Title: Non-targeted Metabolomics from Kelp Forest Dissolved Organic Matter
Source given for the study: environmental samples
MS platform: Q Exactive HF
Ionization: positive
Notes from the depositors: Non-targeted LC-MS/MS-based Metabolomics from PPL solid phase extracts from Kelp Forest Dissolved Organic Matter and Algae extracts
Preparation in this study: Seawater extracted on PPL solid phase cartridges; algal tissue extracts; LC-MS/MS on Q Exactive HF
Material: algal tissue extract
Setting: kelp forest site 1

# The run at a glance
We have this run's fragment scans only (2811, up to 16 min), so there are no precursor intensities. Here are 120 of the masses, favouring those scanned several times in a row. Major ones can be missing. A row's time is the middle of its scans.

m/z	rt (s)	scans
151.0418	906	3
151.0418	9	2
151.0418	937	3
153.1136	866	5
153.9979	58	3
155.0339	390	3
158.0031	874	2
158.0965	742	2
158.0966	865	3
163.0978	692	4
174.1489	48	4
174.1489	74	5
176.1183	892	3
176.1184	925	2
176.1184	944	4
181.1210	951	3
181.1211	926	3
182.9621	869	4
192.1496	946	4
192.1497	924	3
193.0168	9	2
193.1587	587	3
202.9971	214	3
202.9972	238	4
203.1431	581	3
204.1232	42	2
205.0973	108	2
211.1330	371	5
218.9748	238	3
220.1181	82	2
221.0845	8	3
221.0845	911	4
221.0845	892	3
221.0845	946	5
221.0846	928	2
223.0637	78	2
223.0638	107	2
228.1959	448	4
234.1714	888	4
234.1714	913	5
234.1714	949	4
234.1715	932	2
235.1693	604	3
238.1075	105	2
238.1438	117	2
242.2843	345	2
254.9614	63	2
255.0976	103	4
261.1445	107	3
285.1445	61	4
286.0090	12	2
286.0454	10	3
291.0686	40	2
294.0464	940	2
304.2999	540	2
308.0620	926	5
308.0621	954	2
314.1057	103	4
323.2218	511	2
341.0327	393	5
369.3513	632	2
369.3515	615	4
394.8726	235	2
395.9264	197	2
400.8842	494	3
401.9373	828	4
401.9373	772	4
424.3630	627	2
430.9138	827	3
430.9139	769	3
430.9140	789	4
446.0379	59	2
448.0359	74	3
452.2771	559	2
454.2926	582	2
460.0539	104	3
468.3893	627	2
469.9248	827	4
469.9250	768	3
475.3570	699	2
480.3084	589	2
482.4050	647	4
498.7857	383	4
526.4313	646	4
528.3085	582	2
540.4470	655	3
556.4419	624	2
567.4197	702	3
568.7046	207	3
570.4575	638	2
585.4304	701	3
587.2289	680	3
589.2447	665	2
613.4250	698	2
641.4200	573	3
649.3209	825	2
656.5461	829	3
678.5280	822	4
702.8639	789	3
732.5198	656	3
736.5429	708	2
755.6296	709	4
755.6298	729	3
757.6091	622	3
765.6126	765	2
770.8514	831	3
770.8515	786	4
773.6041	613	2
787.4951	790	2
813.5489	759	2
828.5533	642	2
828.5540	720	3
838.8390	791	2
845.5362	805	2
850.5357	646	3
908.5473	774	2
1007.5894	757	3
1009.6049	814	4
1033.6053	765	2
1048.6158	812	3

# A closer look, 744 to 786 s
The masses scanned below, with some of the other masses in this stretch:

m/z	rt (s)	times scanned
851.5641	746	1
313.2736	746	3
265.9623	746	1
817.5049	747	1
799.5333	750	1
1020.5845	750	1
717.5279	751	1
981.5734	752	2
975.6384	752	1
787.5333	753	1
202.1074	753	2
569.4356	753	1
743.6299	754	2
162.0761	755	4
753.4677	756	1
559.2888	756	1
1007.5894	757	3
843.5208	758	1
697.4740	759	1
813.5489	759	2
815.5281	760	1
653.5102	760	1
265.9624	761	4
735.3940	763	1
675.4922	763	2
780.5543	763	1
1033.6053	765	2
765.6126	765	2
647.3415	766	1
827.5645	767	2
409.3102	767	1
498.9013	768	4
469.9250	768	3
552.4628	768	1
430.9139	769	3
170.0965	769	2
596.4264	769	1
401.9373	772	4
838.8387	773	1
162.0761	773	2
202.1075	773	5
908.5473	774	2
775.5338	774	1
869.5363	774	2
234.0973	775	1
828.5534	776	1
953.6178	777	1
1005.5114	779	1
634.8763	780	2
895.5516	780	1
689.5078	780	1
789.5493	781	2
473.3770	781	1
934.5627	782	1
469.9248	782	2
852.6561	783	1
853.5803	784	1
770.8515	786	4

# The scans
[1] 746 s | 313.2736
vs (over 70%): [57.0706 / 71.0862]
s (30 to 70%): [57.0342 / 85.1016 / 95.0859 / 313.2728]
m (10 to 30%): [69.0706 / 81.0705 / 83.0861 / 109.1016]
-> Likely the lipid MG 16:0 (C19H38O4, [M+H-H2O]+). Estimated probability 0.84.
Peaks:
- 313.2728: precursor
- 109.1016: C8H13+
- 95.0859: C7H11+
- 85.1016: C6H13+
- 83.0861: C6H11+
- 81.0705: C6H9+
- 71.0862: C5H11+
- 69.0706: C5H9+
- 57.0706: C4H9+
- 57.0342: C3H5O+

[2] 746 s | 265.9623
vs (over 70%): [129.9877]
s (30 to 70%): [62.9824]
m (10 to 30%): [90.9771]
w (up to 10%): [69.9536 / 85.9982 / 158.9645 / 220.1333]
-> Likely inorganic or metal-containing ion. Estimated probability 0.80.

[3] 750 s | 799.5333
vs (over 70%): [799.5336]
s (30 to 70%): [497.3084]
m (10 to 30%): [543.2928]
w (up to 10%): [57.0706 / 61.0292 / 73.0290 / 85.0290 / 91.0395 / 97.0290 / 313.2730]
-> C45H76NaO10+; most likely C45H76O10 as [M+Na]+. No structure assigned. Estimated probability 0.71.
Peaks:
- 799.5336: precursor
- 543.2928: C29H44NaO8+
- 497.3084: C25H46NaO8+
- 97.0290: C5H5O2+
- 91.0395: C3H7O3+
- 85.0290: C4H5O2+
- 73.0290: C3H5O2+
- 61.0292: C2H5O2+
- 57.0706: C4H9+

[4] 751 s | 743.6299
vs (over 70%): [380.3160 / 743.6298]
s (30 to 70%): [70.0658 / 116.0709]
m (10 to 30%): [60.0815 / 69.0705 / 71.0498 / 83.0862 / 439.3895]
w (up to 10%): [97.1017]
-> By mass alone: 116.0709 C5H10NO2+, 97.1017 C7H13+, 83.0862 C6H11+.

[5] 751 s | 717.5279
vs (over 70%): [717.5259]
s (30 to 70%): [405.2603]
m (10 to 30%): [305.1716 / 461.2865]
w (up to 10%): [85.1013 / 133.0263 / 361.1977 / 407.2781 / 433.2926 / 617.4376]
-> By mass alone: 85.1013 C6H13+.

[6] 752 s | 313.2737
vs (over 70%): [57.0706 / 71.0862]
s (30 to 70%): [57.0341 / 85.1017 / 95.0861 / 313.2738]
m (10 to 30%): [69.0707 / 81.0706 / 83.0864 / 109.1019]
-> Likely the lipid MG 16:0 (C19H38O4, [M+H-H2O]+). Estimated probability 0.84.
Peaks:
- 313.2738: precursor
- 109.1019: C8H13+
- 95.0861: C7H11+
- 85.1017: C6H13+
- 83.0864: C6H11+
- 81.0706: C6H9+
- 71.0862: C5H11+
- 69.0707: C5H9+
- 57.0706: C4H9+
- 57.0341: C3H5O+

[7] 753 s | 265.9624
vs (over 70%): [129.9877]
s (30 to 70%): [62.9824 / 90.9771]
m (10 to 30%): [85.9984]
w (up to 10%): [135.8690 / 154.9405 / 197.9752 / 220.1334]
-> Likely inorganic or metal-containing ion. Estimated probability 0.80.

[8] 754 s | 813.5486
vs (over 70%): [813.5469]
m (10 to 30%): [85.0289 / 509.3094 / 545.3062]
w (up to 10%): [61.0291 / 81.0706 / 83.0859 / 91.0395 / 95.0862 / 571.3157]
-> By mass alone: 95.0862 C7H11+, 91.0395 C3H7O3+, 85.0289 C4H5O2+, 83.0859 C6H11+.

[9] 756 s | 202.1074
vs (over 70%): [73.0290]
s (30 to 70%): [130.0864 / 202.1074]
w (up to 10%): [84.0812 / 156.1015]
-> The ion is C9H16NO4+. Estimated probability 0.99.
Peaks:
- 202.1074: precursor
- 130.0864: C6H12NO2+ loss of C3H4O2
- 73.0290: C3H5O2+

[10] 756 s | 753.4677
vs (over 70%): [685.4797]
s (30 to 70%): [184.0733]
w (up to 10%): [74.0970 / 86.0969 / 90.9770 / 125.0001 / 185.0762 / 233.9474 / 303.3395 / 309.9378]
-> By mass alone: 86.0969 C5H12N+, 74.0970 C4H12N+.

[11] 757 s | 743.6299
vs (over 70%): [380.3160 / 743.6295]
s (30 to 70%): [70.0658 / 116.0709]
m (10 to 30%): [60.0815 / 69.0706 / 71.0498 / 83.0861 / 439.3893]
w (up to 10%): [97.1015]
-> By mass alone: 116.0709 C5H10NO2+, 97.1015 C7H13+, 83.0861 C6H11+.

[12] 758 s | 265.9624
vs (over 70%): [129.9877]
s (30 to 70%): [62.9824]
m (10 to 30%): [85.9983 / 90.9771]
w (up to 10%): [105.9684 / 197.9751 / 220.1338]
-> Likely inorganic or metal-containing ion. Estimated probability 0.80.

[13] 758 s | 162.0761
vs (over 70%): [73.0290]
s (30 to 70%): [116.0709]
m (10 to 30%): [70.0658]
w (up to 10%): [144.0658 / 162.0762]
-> The ion is C6H12NO4+. Estimated probability 0.99.
Peaks:
- 162.0762: precursor
- 116.0709: C5H10NO2+ loss of CH2O2
- 73.0290: C3H5O2+ loss of C3H7NO2
- 70.0658: C4H8N+ loss of C2H4O4

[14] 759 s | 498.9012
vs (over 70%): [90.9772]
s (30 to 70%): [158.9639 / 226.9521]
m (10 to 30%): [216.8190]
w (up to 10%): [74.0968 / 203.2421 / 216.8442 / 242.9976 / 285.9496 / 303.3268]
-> Likely salt cluster ion. Estimated probability 0.96.

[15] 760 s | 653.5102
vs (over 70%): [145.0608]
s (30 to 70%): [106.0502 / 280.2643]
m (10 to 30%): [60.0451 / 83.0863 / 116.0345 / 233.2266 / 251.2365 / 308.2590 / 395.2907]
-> [M+H]+ of C37H68N2O7; a weak lead is CCCCCC=CCCCCCCCC(=O)OC(CCCCCCCC)CCCCCCCC(=O)NCC(=O)NC(CO)C(=O)O or something close to it. Estimated probability 0.53. Likely class: Carboxylic acids and derivatives.
Peaks:
- 395.2907: C22H39N2O4+
- 308.2590: C19H34NO2+
- 280.2643: C18H34NO+
- 251.2365: C17H31O+
- 233.2266: C17H29+
- 145.0608: C5H9N2O3+
- 116.0345: C4H6NO3+
- 106.0502: C3H8NO3+
- 83.0863: C6H11+
- 60.0451: C2H6NO+

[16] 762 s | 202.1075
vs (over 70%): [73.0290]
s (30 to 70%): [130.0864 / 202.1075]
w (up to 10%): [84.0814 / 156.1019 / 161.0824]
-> The ion is C9H16NO4+. Estimated probability 0.99. Likely class: Carboxylic acids and derivatives.
Peaks:
- 202.1075: precursor
- 130.0864: C6H12NO2+ loss of C3H4O2
- 73.0290: C3H5O2+

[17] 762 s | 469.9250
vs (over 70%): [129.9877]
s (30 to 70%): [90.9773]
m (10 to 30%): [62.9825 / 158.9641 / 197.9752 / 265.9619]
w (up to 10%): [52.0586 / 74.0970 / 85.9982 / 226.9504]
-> Likely inorganic or metal-containing ion. Estimated probability 0.80.

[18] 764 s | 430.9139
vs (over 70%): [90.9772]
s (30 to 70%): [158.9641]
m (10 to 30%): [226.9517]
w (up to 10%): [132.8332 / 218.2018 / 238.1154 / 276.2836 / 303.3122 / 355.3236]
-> Likely salt cluster ion. Estimated probability 0.84.

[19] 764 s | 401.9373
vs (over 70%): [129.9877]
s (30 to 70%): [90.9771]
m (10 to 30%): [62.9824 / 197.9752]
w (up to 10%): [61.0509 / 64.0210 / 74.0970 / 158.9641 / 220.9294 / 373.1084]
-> Likely inorganic or metal-containing ion. Estimated probability 0.80.

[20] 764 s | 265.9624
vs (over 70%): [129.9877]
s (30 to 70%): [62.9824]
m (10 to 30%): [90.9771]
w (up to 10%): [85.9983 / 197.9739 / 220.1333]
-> Likely inorganic or metal-containing ion. Estimated probability 0.80.

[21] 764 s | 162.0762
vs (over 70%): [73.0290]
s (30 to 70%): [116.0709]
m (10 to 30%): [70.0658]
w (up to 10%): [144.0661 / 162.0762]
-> The ion is C6H12NO4+. Estimated probability 0.99.
Peaks:
- 162.0762: precursor
- 116.0709: C5H10NO2+ loss of CH2O2
- 73.0290: C3H5O2+ loss of C3H7NO2
- 70.0658: C4H8N+ loss of C2H4O4

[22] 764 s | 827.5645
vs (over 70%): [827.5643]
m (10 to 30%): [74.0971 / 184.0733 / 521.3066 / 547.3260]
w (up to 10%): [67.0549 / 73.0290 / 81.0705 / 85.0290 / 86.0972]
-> By mass alone: 85.0290 C4H5O2+, 81.0705 C6H9+, 73.0290 C3H5O2+.

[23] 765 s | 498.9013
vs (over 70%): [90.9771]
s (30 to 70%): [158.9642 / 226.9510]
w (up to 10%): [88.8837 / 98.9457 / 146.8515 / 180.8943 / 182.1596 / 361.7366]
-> Likely salt cluster ion. Estimated probability 0.96.

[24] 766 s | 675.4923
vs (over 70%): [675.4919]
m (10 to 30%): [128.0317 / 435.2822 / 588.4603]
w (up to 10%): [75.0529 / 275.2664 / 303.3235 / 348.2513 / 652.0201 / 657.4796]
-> Appears at about the same time as scan 15, and the two masses fit one molecule, C37H68N2O7, as [M+H]+ there and [M+Na]+ here. So this ion is probably C37H68N2NaO7+.

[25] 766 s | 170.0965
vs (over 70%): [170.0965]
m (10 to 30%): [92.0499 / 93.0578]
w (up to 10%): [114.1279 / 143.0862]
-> The ion is C12H12N+. Estimated probability 1.00. Likely class: Benzene and substituted derivatives.
Peaks:
- 170.0965: precursor
- 143.0862: C11H11+ loss of HCN
- 93.0578: C6H7N+•
- 92.0499: C6H6N+ loss of C6H6

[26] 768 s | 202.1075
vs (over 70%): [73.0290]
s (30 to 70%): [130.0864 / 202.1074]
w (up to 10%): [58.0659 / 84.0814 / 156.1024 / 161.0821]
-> The ion is C9H16NO4+. Estimated probability 0.99. Likely class: Carboxylic acids and derivatives.
Peaks:
- 202.1074: precursor
- 130.0864: C6H12NO2+ loss of C3H4O2
- 73.0290: C3H5O2+

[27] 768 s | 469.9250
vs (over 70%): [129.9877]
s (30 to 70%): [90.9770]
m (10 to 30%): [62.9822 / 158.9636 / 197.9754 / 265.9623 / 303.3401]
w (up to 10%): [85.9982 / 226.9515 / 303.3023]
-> Likely inorganic or metal-containing ion. Estimated probability 0.80.

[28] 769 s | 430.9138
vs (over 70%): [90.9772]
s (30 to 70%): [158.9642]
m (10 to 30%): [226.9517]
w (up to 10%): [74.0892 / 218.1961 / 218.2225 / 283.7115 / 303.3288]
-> Likely salt cluster ion. Estimated probability 0.84.

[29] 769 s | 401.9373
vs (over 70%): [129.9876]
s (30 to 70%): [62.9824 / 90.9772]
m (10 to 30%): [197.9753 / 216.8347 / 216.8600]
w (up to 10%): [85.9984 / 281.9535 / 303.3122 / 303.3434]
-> Likely inorganic or metal-containing ion. Estimated probability 0.80.

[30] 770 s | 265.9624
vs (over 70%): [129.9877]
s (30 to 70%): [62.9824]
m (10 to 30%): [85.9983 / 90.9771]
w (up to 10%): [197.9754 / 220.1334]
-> Likely inorganic or metal-containing ion. Estimated probability 0.80.

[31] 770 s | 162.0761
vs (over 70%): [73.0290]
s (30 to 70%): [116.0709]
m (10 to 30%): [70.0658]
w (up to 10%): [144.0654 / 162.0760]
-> The ion is C6H12NO4+. Estimated probability 0.99.
Peaks:
- 162.0760: precursor
- 116.0709: C5H10NO2+ loss of CH2O2
- 73.0290: C3H5O2+ loss of C3H7NO2
- 70.0658: C4H8N+ loss of C2H4O4

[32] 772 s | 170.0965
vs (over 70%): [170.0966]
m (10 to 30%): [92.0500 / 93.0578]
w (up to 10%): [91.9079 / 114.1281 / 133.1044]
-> The ion is C12H12N+. Estimated probability 1.00. Likely class: Benzene and substituted derivatives.
Peaks:
- 170.0966: precursor
- 93.0578: C6H7N+•
- 92.0500: C6H6N+ loss of C6H6

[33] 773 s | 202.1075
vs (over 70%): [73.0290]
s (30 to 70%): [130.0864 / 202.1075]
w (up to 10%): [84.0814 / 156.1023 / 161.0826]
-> The ion is C9H16NO4+. Estimated probability 0.99.
Peaks:
- 202.1075: precursor
- 130.0864: C6H12NO2+ loss of C3H4O2
- 73.0290: C3H5O2+

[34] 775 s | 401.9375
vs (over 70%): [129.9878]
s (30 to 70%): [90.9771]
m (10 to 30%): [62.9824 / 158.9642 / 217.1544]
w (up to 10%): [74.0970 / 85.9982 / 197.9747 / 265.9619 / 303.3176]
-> Likely inorganic or metal-containing ion. Estimated probability 0.80.

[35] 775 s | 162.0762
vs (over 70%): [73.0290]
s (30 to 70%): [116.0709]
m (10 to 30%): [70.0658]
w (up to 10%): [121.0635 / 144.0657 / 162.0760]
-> The ion is C6H12NO4+. Estimated probability 0.99.
Peaks:
- 162.0760: precursor
- 116.0709: C5H10NO2+ loss of CH2O2
- 73.0290: C3H5O2+ loss of C3H7NO2
- 70.0658: C4H8N+ loss of C2H4O4

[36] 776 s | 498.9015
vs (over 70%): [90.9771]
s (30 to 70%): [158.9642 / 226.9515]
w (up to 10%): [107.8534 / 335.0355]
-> Likely salt cluster ion. Estimated probability 0.96.

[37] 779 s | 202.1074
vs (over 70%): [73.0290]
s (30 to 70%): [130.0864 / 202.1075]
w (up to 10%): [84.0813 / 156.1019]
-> The ion is C9H16NO4+. Estimated probability 0.99. Likely class: Carboxylic acids and derivatives.
Peaks:
- 202.1075: precursor
- 130.0864: C6H12NO2+ loss of C3H4O2
- 73.0290: C3H5O2+

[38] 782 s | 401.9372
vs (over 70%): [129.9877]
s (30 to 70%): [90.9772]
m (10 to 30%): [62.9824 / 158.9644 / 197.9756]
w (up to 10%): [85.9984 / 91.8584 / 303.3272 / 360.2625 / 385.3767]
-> Likely inorganic or metal-containing ion. Estimated probability 0.80.

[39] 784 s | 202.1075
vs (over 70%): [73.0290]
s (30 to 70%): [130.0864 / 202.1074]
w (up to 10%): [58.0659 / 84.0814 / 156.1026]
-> The ion is C9H16NO4+. Estimated probability 0.99. Likely class: Carboxylic acids and derivatives.
Peaks:
- 202.1074: precursor
- 130.0864: C6H12NO2+ loss of C3H4O2
- 73.0290: C3H5O2+

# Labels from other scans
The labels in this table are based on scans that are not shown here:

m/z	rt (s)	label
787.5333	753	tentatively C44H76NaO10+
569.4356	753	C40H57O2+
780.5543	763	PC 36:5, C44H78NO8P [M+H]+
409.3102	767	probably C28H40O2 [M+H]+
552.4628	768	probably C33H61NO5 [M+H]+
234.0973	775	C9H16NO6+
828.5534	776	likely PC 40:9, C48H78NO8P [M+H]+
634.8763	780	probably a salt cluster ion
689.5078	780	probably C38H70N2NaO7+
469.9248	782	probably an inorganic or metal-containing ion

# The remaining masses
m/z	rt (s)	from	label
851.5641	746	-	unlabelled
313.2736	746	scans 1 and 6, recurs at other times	likely MG 16:0, C19H38O4 [M+H-H2O]+ (perhaps background, or a peak's tail)
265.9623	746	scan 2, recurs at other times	probably an inorganic or metal-containing ion (perhaps background, or a peak's tail)
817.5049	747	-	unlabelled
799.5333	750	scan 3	probably C45H76O10 [M+Na]+
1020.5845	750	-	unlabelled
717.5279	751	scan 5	unlabelled
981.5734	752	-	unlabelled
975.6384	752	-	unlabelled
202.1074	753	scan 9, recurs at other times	C9H16NO4+ (perhaps background, or a peak's tail)
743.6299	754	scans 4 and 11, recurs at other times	unlabelled (perhaps background, or a peak's tail)
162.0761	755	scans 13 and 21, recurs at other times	C6H12NO4+ (perhaps background, or a peak's tail)
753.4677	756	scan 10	unlabelled
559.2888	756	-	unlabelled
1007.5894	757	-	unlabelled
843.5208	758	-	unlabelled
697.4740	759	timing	probably [M+2Na-H]+ of the molecule that gives 653.5102 (C37H68N2O7)
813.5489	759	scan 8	unlabelled
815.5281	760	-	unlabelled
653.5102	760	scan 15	tentatively CCCCCC=CCCCCCCCC(=O)OC(CCCCCCCC)CCCCCCCC(=O)NCC(=O)NC(CO)C(=O)O or an isomer, C37H68N2O7 [M+H]+
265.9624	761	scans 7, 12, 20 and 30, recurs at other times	probably an inorganic or metal-containing ion (perhaps background, or a peak's tail)
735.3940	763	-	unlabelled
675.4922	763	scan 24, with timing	probably [M+Na]+ of the molecule that gives 653.5102 (C37H68N2O7)
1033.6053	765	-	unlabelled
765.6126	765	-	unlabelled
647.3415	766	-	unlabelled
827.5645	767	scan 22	unlabelled
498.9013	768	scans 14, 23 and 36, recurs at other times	probably a salt cluster ion (perhaps background, or a peak's tail)
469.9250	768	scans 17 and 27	probably an inorganic or metal-containing ion
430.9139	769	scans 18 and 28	probably a salt cluster ion
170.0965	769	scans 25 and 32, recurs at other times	C12H12N+ (perhaps background, or a peak's tail)
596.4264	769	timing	probably [M+2Na-H]+ of the molecule that gives 552.4628 (C33H61NO5)
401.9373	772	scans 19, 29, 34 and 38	probably an inorganic or metal-containing ion
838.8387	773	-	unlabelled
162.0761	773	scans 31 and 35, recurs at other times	C6H12NO4+ (perhaps background, or a peak's tail)
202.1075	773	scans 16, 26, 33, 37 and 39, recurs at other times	C9H16NO4+ (perhaps background, or a peak's tail)
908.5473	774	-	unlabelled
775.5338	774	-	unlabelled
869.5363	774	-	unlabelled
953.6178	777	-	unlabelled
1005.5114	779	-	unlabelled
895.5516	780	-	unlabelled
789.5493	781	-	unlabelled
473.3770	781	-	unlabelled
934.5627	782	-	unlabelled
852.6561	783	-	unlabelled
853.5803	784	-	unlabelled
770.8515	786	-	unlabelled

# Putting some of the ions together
- At 760 s, 3 masses probably come from one molecule, tentatively CCCCCC=CCCCCCCCC(=O)OC(CCCCCCCC)CCCCCCCC(=O)NCC(=O)NC(CO)C(=O)O or an isomer (C37H68N2O7): 653.5102 [M+H]+, 675.4922 [M+Na]+ and 697.4740 [M+2Na-H]+.
- At 768 s, 2 masses probably come from one molecule, C33H61NO5: 552.4628 [M+H]+ and 596.4264 [M+2Na-H]+.